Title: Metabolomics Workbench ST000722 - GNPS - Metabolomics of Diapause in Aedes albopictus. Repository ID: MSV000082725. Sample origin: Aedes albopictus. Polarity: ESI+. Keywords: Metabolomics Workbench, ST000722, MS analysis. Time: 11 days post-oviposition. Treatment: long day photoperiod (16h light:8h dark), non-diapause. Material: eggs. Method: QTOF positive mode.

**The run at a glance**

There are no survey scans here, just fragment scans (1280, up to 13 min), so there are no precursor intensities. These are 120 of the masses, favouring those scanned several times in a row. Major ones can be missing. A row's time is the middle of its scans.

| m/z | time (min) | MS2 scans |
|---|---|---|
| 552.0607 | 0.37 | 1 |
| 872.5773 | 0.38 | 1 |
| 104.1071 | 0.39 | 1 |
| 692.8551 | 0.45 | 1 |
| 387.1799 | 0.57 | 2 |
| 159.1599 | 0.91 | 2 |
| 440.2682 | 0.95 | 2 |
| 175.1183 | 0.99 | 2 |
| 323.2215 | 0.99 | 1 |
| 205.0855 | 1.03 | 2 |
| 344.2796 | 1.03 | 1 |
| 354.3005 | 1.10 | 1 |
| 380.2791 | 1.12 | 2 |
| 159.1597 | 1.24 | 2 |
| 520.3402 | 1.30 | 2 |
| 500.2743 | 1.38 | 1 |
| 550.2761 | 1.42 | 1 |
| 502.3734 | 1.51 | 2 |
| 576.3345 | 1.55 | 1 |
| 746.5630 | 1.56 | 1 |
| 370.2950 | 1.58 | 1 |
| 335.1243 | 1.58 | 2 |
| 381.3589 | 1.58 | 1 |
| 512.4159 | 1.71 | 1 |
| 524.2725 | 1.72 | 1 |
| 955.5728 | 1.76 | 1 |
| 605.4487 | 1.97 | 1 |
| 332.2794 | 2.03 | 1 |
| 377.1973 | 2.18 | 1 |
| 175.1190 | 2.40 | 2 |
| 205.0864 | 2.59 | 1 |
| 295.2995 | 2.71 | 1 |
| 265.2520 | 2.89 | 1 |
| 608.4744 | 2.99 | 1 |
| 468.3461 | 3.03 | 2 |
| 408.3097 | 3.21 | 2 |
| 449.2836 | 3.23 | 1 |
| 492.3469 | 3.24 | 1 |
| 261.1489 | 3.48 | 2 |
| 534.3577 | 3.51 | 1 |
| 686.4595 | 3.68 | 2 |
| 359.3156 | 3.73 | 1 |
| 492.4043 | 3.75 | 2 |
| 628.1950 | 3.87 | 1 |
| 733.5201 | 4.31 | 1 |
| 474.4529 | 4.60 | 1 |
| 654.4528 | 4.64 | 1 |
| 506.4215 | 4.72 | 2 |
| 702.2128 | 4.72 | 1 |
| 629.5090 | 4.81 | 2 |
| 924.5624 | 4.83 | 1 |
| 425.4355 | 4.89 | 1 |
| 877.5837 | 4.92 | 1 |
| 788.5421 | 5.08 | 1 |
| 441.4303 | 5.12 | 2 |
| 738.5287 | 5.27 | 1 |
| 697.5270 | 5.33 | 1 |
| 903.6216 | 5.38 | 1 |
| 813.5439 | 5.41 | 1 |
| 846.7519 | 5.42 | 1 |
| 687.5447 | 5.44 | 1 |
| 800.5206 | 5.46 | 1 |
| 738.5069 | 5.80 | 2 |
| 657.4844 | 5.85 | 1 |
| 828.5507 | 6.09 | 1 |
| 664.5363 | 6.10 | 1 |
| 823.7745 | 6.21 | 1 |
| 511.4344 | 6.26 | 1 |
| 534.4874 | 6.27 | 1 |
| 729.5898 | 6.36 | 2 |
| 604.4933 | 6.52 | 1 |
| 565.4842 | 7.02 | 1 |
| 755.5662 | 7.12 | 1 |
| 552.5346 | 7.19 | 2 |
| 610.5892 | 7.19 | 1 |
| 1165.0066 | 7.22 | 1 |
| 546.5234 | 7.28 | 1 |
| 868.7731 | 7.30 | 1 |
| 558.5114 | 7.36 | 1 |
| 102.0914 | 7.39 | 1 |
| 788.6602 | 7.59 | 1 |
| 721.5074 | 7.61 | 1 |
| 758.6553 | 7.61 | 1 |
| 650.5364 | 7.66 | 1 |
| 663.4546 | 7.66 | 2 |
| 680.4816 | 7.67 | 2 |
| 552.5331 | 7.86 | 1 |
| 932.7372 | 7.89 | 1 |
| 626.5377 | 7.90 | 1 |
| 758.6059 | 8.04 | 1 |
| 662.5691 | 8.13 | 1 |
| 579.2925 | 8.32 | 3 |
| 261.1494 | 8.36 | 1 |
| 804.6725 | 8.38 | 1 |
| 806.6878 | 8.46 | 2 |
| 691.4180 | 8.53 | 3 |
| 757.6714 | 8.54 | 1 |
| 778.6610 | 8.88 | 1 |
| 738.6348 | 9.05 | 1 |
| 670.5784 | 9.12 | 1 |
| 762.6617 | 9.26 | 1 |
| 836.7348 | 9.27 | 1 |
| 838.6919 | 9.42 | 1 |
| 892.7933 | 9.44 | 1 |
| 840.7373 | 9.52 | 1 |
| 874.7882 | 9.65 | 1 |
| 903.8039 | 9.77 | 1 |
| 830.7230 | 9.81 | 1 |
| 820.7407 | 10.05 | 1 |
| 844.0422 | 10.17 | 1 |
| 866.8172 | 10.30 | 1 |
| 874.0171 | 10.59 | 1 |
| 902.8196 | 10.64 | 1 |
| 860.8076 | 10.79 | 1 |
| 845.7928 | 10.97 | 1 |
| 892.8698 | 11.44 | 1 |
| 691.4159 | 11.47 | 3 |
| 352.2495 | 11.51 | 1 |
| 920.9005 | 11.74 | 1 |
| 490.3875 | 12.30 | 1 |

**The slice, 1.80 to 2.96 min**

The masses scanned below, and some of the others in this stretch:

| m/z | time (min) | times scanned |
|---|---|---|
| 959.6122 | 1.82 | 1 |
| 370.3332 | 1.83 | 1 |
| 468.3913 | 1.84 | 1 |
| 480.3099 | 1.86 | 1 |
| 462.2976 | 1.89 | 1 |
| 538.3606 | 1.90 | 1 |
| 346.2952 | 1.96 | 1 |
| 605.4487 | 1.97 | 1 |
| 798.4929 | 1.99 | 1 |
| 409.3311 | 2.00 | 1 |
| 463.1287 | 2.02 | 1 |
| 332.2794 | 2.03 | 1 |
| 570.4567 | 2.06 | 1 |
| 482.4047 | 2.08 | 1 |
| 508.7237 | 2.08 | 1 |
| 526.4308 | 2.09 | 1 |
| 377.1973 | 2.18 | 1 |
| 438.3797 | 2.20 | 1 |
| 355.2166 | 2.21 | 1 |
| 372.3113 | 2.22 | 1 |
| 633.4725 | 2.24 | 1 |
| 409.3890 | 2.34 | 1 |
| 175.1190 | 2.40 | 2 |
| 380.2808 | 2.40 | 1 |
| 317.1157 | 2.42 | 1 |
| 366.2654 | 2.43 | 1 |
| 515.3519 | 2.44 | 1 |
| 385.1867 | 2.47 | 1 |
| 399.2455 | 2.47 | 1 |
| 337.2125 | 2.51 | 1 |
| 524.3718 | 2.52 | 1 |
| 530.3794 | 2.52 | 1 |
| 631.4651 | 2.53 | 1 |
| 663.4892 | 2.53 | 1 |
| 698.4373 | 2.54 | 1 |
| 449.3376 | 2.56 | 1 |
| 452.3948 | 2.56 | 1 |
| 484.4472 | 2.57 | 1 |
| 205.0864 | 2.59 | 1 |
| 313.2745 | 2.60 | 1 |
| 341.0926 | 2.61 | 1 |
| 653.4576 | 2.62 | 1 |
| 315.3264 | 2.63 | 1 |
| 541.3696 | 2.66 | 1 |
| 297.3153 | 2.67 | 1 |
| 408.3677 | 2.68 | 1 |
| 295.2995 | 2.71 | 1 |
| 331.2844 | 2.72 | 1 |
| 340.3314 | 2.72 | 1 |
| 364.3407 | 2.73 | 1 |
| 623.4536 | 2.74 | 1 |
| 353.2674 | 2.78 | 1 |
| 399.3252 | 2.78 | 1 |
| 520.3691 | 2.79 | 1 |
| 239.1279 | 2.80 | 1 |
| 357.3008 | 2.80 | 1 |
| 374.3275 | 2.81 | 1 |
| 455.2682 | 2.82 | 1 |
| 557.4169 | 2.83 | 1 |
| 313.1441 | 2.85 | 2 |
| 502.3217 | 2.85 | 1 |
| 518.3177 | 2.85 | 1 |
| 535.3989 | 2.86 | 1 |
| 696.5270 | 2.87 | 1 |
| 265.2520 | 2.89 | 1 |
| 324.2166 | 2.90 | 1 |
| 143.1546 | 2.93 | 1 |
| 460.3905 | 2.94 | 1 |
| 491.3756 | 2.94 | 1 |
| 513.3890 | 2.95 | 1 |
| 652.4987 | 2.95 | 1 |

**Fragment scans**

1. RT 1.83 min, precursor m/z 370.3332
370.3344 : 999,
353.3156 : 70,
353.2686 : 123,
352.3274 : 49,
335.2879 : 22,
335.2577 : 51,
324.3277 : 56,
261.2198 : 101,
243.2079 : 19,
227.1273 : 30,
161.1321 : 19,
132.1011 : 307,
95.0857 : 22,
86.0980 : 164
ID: Composition C22H44NO3+; not identified further.

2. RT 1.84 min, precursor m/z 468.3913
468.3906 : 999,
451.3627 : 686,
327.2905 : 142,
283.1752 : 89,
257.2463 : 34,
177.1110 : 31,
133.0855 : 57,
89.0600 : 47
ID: Likely formula C24H50O7 ([M+NH4]+, ion C24H54NO7+). Likely class: Organooxygen compounds.
Assigned peaks:
- 257.2463 C16H33O2+
- 283.1752 C12H27O7+ loss of C12H27N
- 451.3627 C24H51O7+ loss of NH3
- 468.3906 precursor
Chance of each structure for C24H50O7 [M+NH4]+:
- Hexaethylene glycol monododecyl ether, CCCCCCCCCCCCOCCOCCOCCOCCOCCOCCO: 45%
- CCCCCCCCCCC(C)OCCOCCOCCOCCOCCOCCO (in silico): 4%
- CCCCCCCC(CCCC)OCCOCCOCCOCCOCCOCCO: 3%
- none of these: 48%

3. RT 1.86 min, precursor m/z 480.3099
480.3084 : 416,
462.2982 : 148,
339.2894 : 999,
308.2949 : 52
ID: LPE 18:1, C23H46NO7P, [M+H]+; lysophosphatidylethanolamine by its class-specific fragments. Double-bond position and branching are not determined.
Assigned peaks:
- 308.2949 C20H38NO+ loss of C3H9O6P
- 339.2894 C21H39O3+ loss of C2H8NO4P
- 462.2982 C23H45NO6P+ loss of H2O
- 480.3084 precursor

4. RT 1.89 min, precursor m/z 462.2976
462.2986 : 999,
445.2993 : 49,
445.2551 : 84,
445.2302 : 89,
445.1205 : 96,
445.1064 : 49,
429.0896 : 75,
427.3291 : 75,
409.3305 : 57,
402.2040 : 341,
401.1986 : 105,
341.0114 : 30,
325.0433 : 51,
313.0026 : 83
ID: Best ion formula, uncertain: C23H45NO6P+. This ion alone may not settle the call.

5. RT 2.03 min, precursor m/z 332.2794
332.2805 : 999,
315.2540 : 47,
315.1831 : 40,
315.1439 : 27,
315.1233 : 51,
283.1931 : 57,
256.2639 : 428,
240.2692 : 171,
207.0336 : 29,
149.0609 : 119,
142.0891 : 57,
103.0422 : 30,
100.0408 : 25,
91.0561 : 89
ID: Best ion formula, uncertain: C18H38NO4+.
Assigned peaks:
- 240.2692 C16H34N+ loss of C2H4O4
- 256.2639 C16H34NO+ loss of C2H4O3
- 315.2540 C18H35O4+ loss of NH3
- 332.2805 precursor

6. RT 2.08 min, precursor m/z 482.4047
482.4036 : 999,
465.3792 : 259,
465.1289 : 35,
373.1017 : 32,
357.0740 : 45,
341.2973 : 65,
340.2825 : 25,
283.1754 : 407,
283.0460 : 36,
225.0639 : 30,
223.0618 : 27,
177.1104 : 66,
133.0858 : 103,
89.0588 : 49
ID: Likely formula C25H52O7 ([M+NH4]+, ion C25H56NO7+). Likely class: Organooxygen compounds.
Assigned peaks:
- 283.1754 C12H27O7+ loss of C13H29N
- 465.3792 C25H53O7+ loss of NH3
- 482.4036 precursor
Chance of each structure for C25H52O7 [M+NH4]+:
- CCCCCCCCCCCCCOCCOCCOCCOCCOCCOCCO: 22%
- CCCCCCCCCCCC(C)OCCOCCOCCOCCOCCOCCO (in silico): 10%
- none of these: 68%

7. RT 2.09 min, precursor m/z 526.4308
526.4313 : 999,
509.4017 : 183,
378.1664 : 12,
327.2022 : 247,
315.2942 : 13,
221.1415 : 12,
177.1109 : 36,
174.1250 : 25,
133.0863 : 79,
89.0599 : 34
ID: Likely formula C27H56O8 ([M+NH4]+, ion C27H60NO8+). Likely class: Organooxygen compounds.
Assigned peaks:
- 327.2022 C14H31O8+ loss of C13H29N
- 509.4017 C27H57O8+ loss of NH3
- 526.4313 precursor

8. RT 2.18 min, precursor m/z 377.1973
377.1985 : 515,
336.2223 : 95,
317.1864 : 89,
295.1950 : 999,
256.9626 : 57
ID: Tentative formulas, best first: C22H25N4O2+ 0.10.

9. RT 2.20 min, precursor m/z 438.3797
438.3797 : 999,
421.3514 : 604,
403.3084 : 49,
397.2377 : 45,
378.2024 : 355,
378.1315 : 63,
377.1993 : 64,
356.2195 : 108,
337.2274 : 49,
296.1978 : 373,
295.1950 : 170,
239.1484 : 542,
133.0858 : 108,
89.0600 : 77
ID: Likely formula C23H48O6 ([M+NH4]+, ion C23H52NO6+). Likely class: Organooxygen compounds.
Assigned peaks:
- 239.1484 C10H23O6+ loss of C13H29N
- 421.3514 C23H49O6+ loss of NH3
- 438.3797 precursor
Chance of each structure for C23H48O6 [M+NH4]+:
- 2-[2-[2-[2-(2-tridecoxyethoxy)ethoxy]ethoxy]ethoxy]ethanol, CCCCCCCCCCCCCOCCOCCOCCOCCOCCO: 40%
- none of these: 60%

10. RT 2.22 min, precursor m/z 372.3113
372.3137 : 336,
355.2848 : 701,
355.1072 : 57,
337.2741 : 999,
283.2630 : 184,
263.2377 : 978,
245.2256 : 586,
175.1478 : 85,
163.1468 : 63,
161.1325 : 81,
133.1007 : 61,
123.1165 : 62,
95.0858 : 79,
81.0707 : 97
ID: Composition C21H42NO4+; not identified further. Likely class: Fatty Acyls.
Assigned peaks:
- 81.0707 C6H9+
- 95.0858 C7H11+
- 123.1165 C9H15+
- 133.1007 C10H13+
- 161.1325 C12H17+
- 175.1478 C13H19+
- 245.2256 C18H29+
- 263.2377 C18H31O+
- 283.2630 C18H35O2+ loss of C3H7NO2
- 337.2741 C21H37O3+ loss of H2O + NH3
- 355.2848 C21H39O4+ loss of NH3
- 372.3137 precursor

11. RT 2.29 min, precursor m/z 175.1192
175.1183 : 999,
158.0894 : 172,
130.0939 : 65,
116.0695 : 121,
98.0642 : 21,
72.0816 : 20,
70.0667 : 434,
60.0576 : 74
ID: Composition C6H15N4O2+; not identified further. A better scan would help confirm this.

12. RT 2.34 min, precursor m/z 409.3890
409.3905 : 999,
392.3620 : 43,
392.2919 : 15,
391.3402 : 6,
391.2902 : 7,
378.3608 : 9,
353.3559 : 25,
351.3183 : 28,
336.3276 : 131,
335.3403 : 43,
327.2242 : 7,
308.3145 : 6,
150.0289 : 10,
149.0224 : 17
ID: Best ion formula, uncertain: C24H49N4O+.
Assigned peaks:
- 335.3403 C22H43N2+ loss of C2H6N2O
- 336.3276 C22H42NO+ loss of C2H7N3
- 392.3620 C24H46N3O+ loss of NH3
- 409.3905 precursor

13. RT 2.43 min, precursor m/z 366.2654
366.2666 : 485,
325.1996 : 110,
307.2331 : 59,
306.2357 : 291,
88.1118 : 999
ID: Tentative formulas, best first: C21H36NO4+ 0.36. Small ions: 88.1118 C5H14N+.

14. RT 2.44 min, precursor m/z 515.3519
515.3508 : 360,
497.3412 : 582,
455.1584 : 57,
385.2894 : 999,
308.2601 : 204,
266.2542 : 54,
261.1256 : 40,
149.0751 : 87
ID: Likely formula C27H50N2O5S ([M+H]+, ion C27H51N2O5S+). Likely class: Fatty Acyls.
Assigned peaks:
- 149.0751 C5H13N2OS+
- 308.2601 C19H34NO2+
- 385.2894 C21H41N2O2S+ loss of C6H10O3
- 497.3412 C27H49N2O4S+ loss of H2O
- 515.3508 precursor
Chance of each structure for C27H50N2O5S [M+H]+:
- CCCCCCC=CCCCCCCCC(=O)SCCNC(=O)CCNC(=O)C(O)C(C)(C)CO (in silico): 17%
- none of these: 83%

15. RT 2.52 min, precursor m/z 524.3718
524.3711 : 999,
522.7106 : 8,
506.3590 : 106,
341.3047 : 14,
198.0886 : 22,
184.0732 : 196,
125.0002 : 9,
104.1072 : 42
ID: [M+H]+ of LPC 18:0, C26H54NO7P (rule-based lipid annotation).
Assigned peaks:
- 104.1072 C5H14NO+
- 125.0002 C2H6O4P+
- 184.0732 C5H15NO4P+
- 198.0886 C6H17NO4P+
- 341.3047 C21H41O3+ loss of C5H14NO4P
- 506.3590 C26H53NO6P+ loss of H2O
- 524.3711 precursor

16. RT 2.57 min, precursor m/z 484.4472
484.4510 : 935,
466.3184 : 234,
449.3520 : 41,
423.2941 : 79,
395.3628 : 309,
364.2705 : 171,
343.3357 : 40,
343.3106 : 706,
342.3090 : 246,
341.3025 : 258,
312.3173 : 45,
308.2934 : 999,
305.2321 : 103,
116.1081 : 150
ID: Tentative formulas, best first: C28H58N3O3+ 0.11. Small ions: 116.1081 C6H14NO+.

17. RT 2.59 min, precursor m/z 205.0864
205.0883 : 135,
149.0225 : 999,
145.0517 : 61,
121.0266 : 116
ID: [M+H-H2O]+ of C12H14O4, probably Monobutyl phthalate, CCCCOC(=O)c1ccccc1C(=O)O. Likely class: Benzene and substituted derivatives. A better scan would help confirm this.
Assigned peaks:
- 149.0225 C8H5O3+ from *C(=O)c1ccccc1C(=O)O
- 205.0883 precursor
Chance of each structure for C12H14O4 [M+H-H2O]+:
- Monobutyl phthalate, CCCCOC(=O)c1ccccc1C(=O)O: 74%
- none of these: 26%

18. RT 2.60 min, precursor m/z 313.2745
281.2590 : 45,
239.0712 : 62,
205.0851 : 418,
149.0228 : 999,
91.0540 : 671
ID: Best ion formula, uncertain: C19H37O3+. This ion alone may not settle the call.

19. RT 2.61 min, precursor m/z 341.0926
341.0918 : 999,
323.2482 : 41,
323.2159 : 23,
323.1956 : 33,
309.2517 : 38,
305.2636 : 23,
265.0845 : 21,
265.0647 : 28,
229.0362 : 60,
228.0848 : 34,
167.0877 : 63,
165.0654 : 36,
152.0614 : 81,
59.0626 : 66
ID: Likely formula C19H17O4P ([M+H]+, ion C19H18O4P+).

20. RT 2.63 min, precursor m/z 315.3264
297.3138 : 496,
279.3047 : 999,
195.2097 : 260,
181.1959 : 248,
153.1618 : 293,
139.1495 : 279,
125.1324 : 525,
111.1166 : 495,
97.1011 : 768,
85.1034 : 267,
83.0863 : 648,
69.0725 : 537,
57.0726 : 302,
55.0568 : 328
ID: Likely formula C20H42O2 ([M+H]+, ion C20H43O2+). Likely class: Fatty Acyls.
Assigned peaks:
- 83.0863 C6H11+
- 97.1011 C7H13+
- 111.1166 C8H15+
- 125.1324 C9H17+
- 279.3047 C20H39+ loss of 2 H2O
- 297.3138 C20H41O+ loss of H2O

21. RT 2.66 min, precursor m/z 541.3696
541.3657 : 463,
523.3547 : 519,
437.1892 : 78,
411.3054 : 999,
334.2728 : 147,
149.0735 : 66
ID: Likely formula C29H52N2O5S ([M+H]+, ion C29H53N2O5S+). Likely class: Fatty Acyls.
Assigned peaks:
- 149.0735 C5H13N2OS+
- 334.2728 C21H36NO2+
- 523.3547 C29H51N2O4S+ loss of H2O
- 541.3657 precursor
Chance of each structure for C29H52N2O5S [M+H]+:
- CCCCCC=CCC=CCCCCCCCC(=O)SCCNC(=O)CCNC(=O)C(O)C(C)(C)CO (in silico): 20%
- none of these: 80%

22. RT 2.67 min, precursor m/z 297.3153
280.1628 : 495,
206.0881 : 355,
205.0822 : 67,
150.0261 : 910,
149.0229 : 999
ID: Best ion formula, uncertain: C20H41O+. This ion alone may not settle the call. Some main peaks are unassigned, so the spectrum may be mixed.

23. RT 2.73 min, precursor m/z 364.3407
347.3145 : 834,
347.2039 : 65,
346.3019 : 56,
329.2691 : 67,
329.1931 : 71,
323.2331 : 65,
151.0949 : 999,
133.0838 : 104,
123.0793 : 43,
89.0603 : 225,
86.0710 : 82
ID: Composition C20H46NO4+; not identified further. A better scan would help confirm this.

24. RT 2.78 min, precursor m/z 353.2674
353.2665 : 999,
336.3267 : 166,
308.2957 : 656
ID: Composition C19H38NaO4+; not identified further. This ion alone may not settle the call.

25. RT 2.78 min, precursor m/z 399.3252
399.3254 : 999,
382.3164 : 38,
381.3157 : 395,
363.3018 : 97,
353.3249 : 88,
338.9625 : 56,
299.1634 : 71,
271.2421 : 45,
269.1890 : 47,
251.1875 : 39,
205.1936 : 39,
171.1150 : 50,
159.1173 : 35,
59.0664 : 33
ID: Composition C27H43O2+; not identified further. Likely class: Steroids and steroid derivatives.
Assigned peaks:
- 159.1173 C12H15+
- 205.1936 C15H25+ loss of C12H18O2
- 269.1890 C19H25O+ loss of C8H18O
- 271.2421 C20H31+ loss of C7H12O2
- 381.3157 C27H41O+ loss of H2O
- 399.3254 precursor
Chance of each structure:
- Secalciferol, C=C1CCC(O)CC1=CC=C1CCCC2(C)C1CCC2C(C)CCC(O)C(C)(C)O as [M+H-H2O]+: 27%
- Calcitriol, C=C1C(=CC=C2CCCC3(C)C2CCC3C(C)CCCC(C)(C)O)CC(O)CC1O as [M+H-H2O]+: 21%
- CC(C)CCCC(C)C1CCC2C3=CC=C4CC(O)C5OC5C4(C)C3CCC21C as [M+H]+: 6%
- none of these: 46%

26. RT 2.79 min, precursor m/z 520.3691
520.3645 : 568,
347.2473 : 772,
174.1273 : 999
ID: Composition C36H46N3+; not identified further.
Assigned peaks:
- 174.1273 C12H16N+
- 347.2473 C24H31N2+ loss of C12H15N
- 520.3645 precursor

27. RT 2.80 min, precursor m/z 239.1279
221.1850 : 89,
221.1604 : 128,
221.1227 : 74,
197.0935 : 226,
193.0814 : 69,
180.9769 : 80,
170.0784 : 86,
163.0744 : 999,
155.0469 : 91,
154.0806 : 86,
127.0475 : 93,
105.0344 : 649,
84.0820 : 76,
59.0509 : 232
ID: Best ion formula, uncertain: C13H19O4+. The call may need more than this one scan.
Assigned peaks:
- 105.0344 C7H5O+ loss of C6H14O3
- 163.0744 C10H11O2+ loss of C3H8O2
Chance of each structure for C13H18O4 [M+H]+:
- 1-(2-hydroxypropoxy)propan-2-yl benzoate, CC(O)COCC(C)OC(=O)c1ccccc1: 10%
- 1-(1-hydroxypropan-2-yloxy)propan-2-yl benzoate, CC(CO)OCC(C)OC(=O)c1ccccc1: 3%
- none of these: 87%

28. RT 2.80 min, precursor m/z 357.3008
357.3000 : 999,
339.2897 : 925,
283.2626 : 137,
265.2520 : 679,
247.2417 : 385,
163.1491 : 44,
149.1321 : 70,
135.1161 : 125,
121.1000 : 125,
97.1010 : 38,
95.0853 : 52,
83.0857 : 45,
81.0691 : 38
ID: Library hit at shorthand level: MG 18:1 | C21H40O4 | [M+H]+. The chain is known only by its carbons and double bonds. Compound class: monoacylglycerol.
Assigned peaks:
- 81.0691 C6H9+
- 83.0857 C6H11+
- 95.0853 C7H11+
- 97.1010 C7H13+
- 121.1000 C9H13+
- 135.1161 C10H15+
- 149.1321 C11H17+
- 163.1491 C12H19+
- 247.2417 C18H31+
- 265.2520 C18H33O+ loss of C3H8O3
- 283.2626 C18H35O2+ loss of C3H6O2
- 339.2897 C21H39O3+ loss of H2O
- 357.3000 precursor

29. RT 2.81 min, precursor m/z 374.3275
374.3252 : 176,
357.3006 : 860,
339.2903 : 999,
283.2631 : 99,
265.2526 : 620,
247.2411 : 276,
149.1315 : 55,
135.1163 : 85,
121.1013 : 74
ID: Comes out with scan 28, and the two masses fit one molecule, C21H40O4, as [M+H]+ there and [M+NH4]+ here. [M+NH4]+ of MG 18:1, C21H40O4.
Assigned peaks:
- 121.1013 C9H13+
- 135.1163 C10H15+
- 149.1315 C11H17+
- 247.2411 C18H31+
- 265.2526 C18H33O+
- 283.2631 C18H35O2+ loss of C3H9NO2
- 339.2903 C21H39O3+ loss of H2O + NH3
- 357.3006 C21H41O4+ loss of NH3
- 374.3252 precursor

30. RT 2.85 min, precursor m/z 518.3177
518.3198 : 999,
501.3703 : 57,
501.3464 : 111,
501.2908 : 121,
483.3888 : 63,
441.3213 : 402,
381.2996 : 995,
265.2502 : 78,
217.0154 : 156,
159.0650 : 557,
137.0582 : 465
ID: Losses from the precursor: NH3 to 501.2908.

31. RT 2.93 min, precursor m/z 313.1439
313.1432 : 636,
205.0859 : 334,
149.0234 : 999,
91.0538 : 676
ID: Likely Benzyl butyl phthalate, CCCCOC(=O)c1ccccc1C(=O)OCc1ccccc1 or a close isomer (C19H20O4, [M+H]+). Likely class: Benzene and substituted derivatives.
Assigned peaks:
- 91.0538 C7H7+
- 149.0234 C8H5O3+ loss of C11H16O
- 205.0859 C12H13O3+ loss of C7H8O
- 313.1432 precursor
Chance of each structure for C19H20O4 [M+H]+:
- Benzyl butyl phthalate, CCCCOC(=O)c1ccccc1C(=O)OCc1ccccc1: 45%
- none of these: 55%

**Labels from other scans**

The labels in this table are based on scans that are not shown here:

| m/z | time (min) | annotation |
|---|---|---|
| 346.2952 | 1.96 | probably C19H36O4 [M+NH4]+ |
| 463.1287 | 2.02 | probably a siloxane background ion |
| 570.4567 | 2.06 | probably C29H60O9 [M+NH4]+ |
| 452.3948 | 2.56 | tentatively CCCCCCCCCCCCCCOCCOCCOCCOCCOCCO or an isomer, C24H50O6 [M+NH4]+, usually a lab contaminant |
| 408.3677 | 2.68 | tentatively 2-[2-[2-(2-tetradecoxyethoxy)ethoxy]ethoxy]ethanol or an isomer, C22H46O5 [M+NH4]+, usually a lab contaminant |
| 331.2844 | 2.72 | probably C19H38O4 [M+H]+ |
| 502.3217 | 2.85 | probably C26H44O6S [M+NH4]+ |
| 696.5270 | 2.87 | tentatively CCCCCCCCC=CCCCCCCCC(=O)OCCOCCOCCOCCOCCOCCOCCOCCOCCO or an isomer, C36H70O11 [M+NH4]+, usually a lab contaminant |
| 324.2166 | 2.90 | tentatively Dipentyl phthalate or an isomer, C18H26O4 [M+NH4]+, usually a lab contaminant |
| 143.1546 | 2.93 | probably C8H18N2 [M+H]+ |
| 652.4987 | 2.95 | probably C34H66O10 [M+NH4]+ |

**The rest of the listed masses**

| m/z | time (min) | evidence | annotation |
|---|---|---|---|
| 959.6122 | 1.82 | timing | probably [2M+H]+ of the molecule that gives 480.3099 (LPE 18:1) |
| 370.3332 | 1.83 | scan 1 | probably C22H44NO3+ |
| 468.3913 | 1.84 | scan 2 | probably C24H50O7 [M+NH4]+ |
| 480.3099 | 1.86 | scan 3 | LPE 18:1, C23H46NO7P [M+H]+ |
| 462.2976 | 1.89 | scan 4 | tentatively C23H45NO6P+ |
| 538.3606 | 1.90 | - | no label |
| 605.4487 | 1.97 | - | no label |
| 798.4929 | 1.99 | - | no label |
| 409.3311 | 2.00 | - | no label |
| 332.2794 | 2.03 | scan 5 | tentatively C18H38NO4+ |
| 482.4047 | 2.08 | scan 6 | probably C25H52O7 [M+NH4]+ |
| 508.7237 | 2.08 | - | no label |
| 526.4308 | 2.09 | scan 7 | probably C27H56O8 [M+NH4]+ |
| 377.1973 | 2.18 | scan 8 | no label |
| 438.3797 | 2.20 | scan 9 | probably C23H48O6 [M+NH4]+ |
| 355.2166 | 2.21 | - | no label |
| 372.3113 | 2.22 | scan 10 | C21H42NO4+ |
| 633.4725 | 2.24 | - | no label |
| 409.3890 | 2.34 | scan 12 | tentatively C24H49N4O+ |
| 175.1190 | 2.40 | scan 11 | probably C6H15N4O2+ |
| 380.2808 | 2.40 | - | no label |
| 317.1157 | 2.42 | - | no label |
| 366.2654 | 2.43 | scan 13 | no label |
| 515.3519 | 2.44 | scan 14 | probably C27H50N2O5S [M+H]+ |
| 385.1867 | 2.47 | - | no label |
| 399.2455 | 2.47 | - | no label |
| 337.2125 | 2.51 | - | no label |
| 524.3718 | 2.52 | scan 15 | LPC 18:0, C26H54NO7P [M+H]+ |
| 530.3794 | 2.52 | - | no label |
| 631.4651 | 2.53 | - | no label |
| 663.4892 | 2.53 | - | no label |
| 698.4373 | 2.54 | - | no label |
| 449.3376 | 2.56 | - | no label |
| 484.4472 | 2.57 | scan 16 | no label |
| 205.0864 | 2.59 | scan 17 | likely Monobutyl phthalate, C12H14O4 [M+H-H2O]+, usually a lab contaminant |
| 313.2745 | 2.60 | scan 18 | tentatively C19H37O3+ |
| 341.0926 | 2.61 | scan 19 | probably C19H17O4P [M+H]+ |
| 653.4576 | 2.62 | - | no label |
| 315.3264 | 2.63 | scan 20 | probably C20H42O2 [M+H]+ |
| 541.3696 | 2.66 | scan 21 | probably C29H52N2O5S [M+H]+ |
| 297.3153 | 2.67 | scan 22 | tentatively C20H41O+ (the spectrum may be mixed) |
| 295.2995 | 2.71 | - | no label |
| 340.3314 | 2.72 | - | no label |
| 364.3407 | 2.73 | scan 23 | probably C20H46NO4+ |
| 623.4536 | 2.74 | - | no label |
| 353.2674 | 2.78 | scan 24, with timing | probably [M+Na]+ of the molecule that gives 331.2844 (C19H38O4) |
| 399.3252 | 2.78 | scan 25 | C27H43O2+ |
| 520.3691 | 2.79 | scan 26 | C36H46N3+ |
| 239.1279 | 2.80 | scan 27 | tentatively C13H19O4+ |
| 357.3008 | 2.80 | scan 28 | putatively MG 18:1, C21H40O4 [M+H]+ |
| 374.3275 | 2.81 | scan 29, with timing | probably [M+NH4]+ of the molecule that gives 357.3008 (putatively MG 18:1) |
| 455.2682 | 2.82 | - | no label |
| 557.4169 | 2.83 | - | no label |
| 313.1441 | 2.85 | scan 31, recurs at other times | likely Benzyl butyl phthalate or an isomer, C19H20O4 [M+H]+, usually a lab contaminant (perhaps background, or a peak's tail) |
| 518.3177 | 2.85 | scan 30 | no label |
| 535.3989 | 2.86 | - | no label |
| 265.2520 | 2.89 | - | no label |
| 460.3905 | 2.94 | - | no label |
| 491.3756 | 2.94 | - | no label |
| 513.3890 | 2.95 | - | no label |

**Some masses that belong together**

- At 1.86 min, 2 masses probably come from one molecule, LPE 18:1 (C23H46NO7P): 480.3099 [M+H]+ and 959.6122 [2M+H]+.
- At 2.72 min, 2 masses probably come from one molecule, C19H38O4: 331.2844 [M+H]+ and 353.2674 [M+Na]+.
- At 2.80 min, 2 masses probably come from one molecule, putatively MG 18:1 (C21H40O4): 357.3008 [M+H]+ and 374.3275 [M+NH4]+.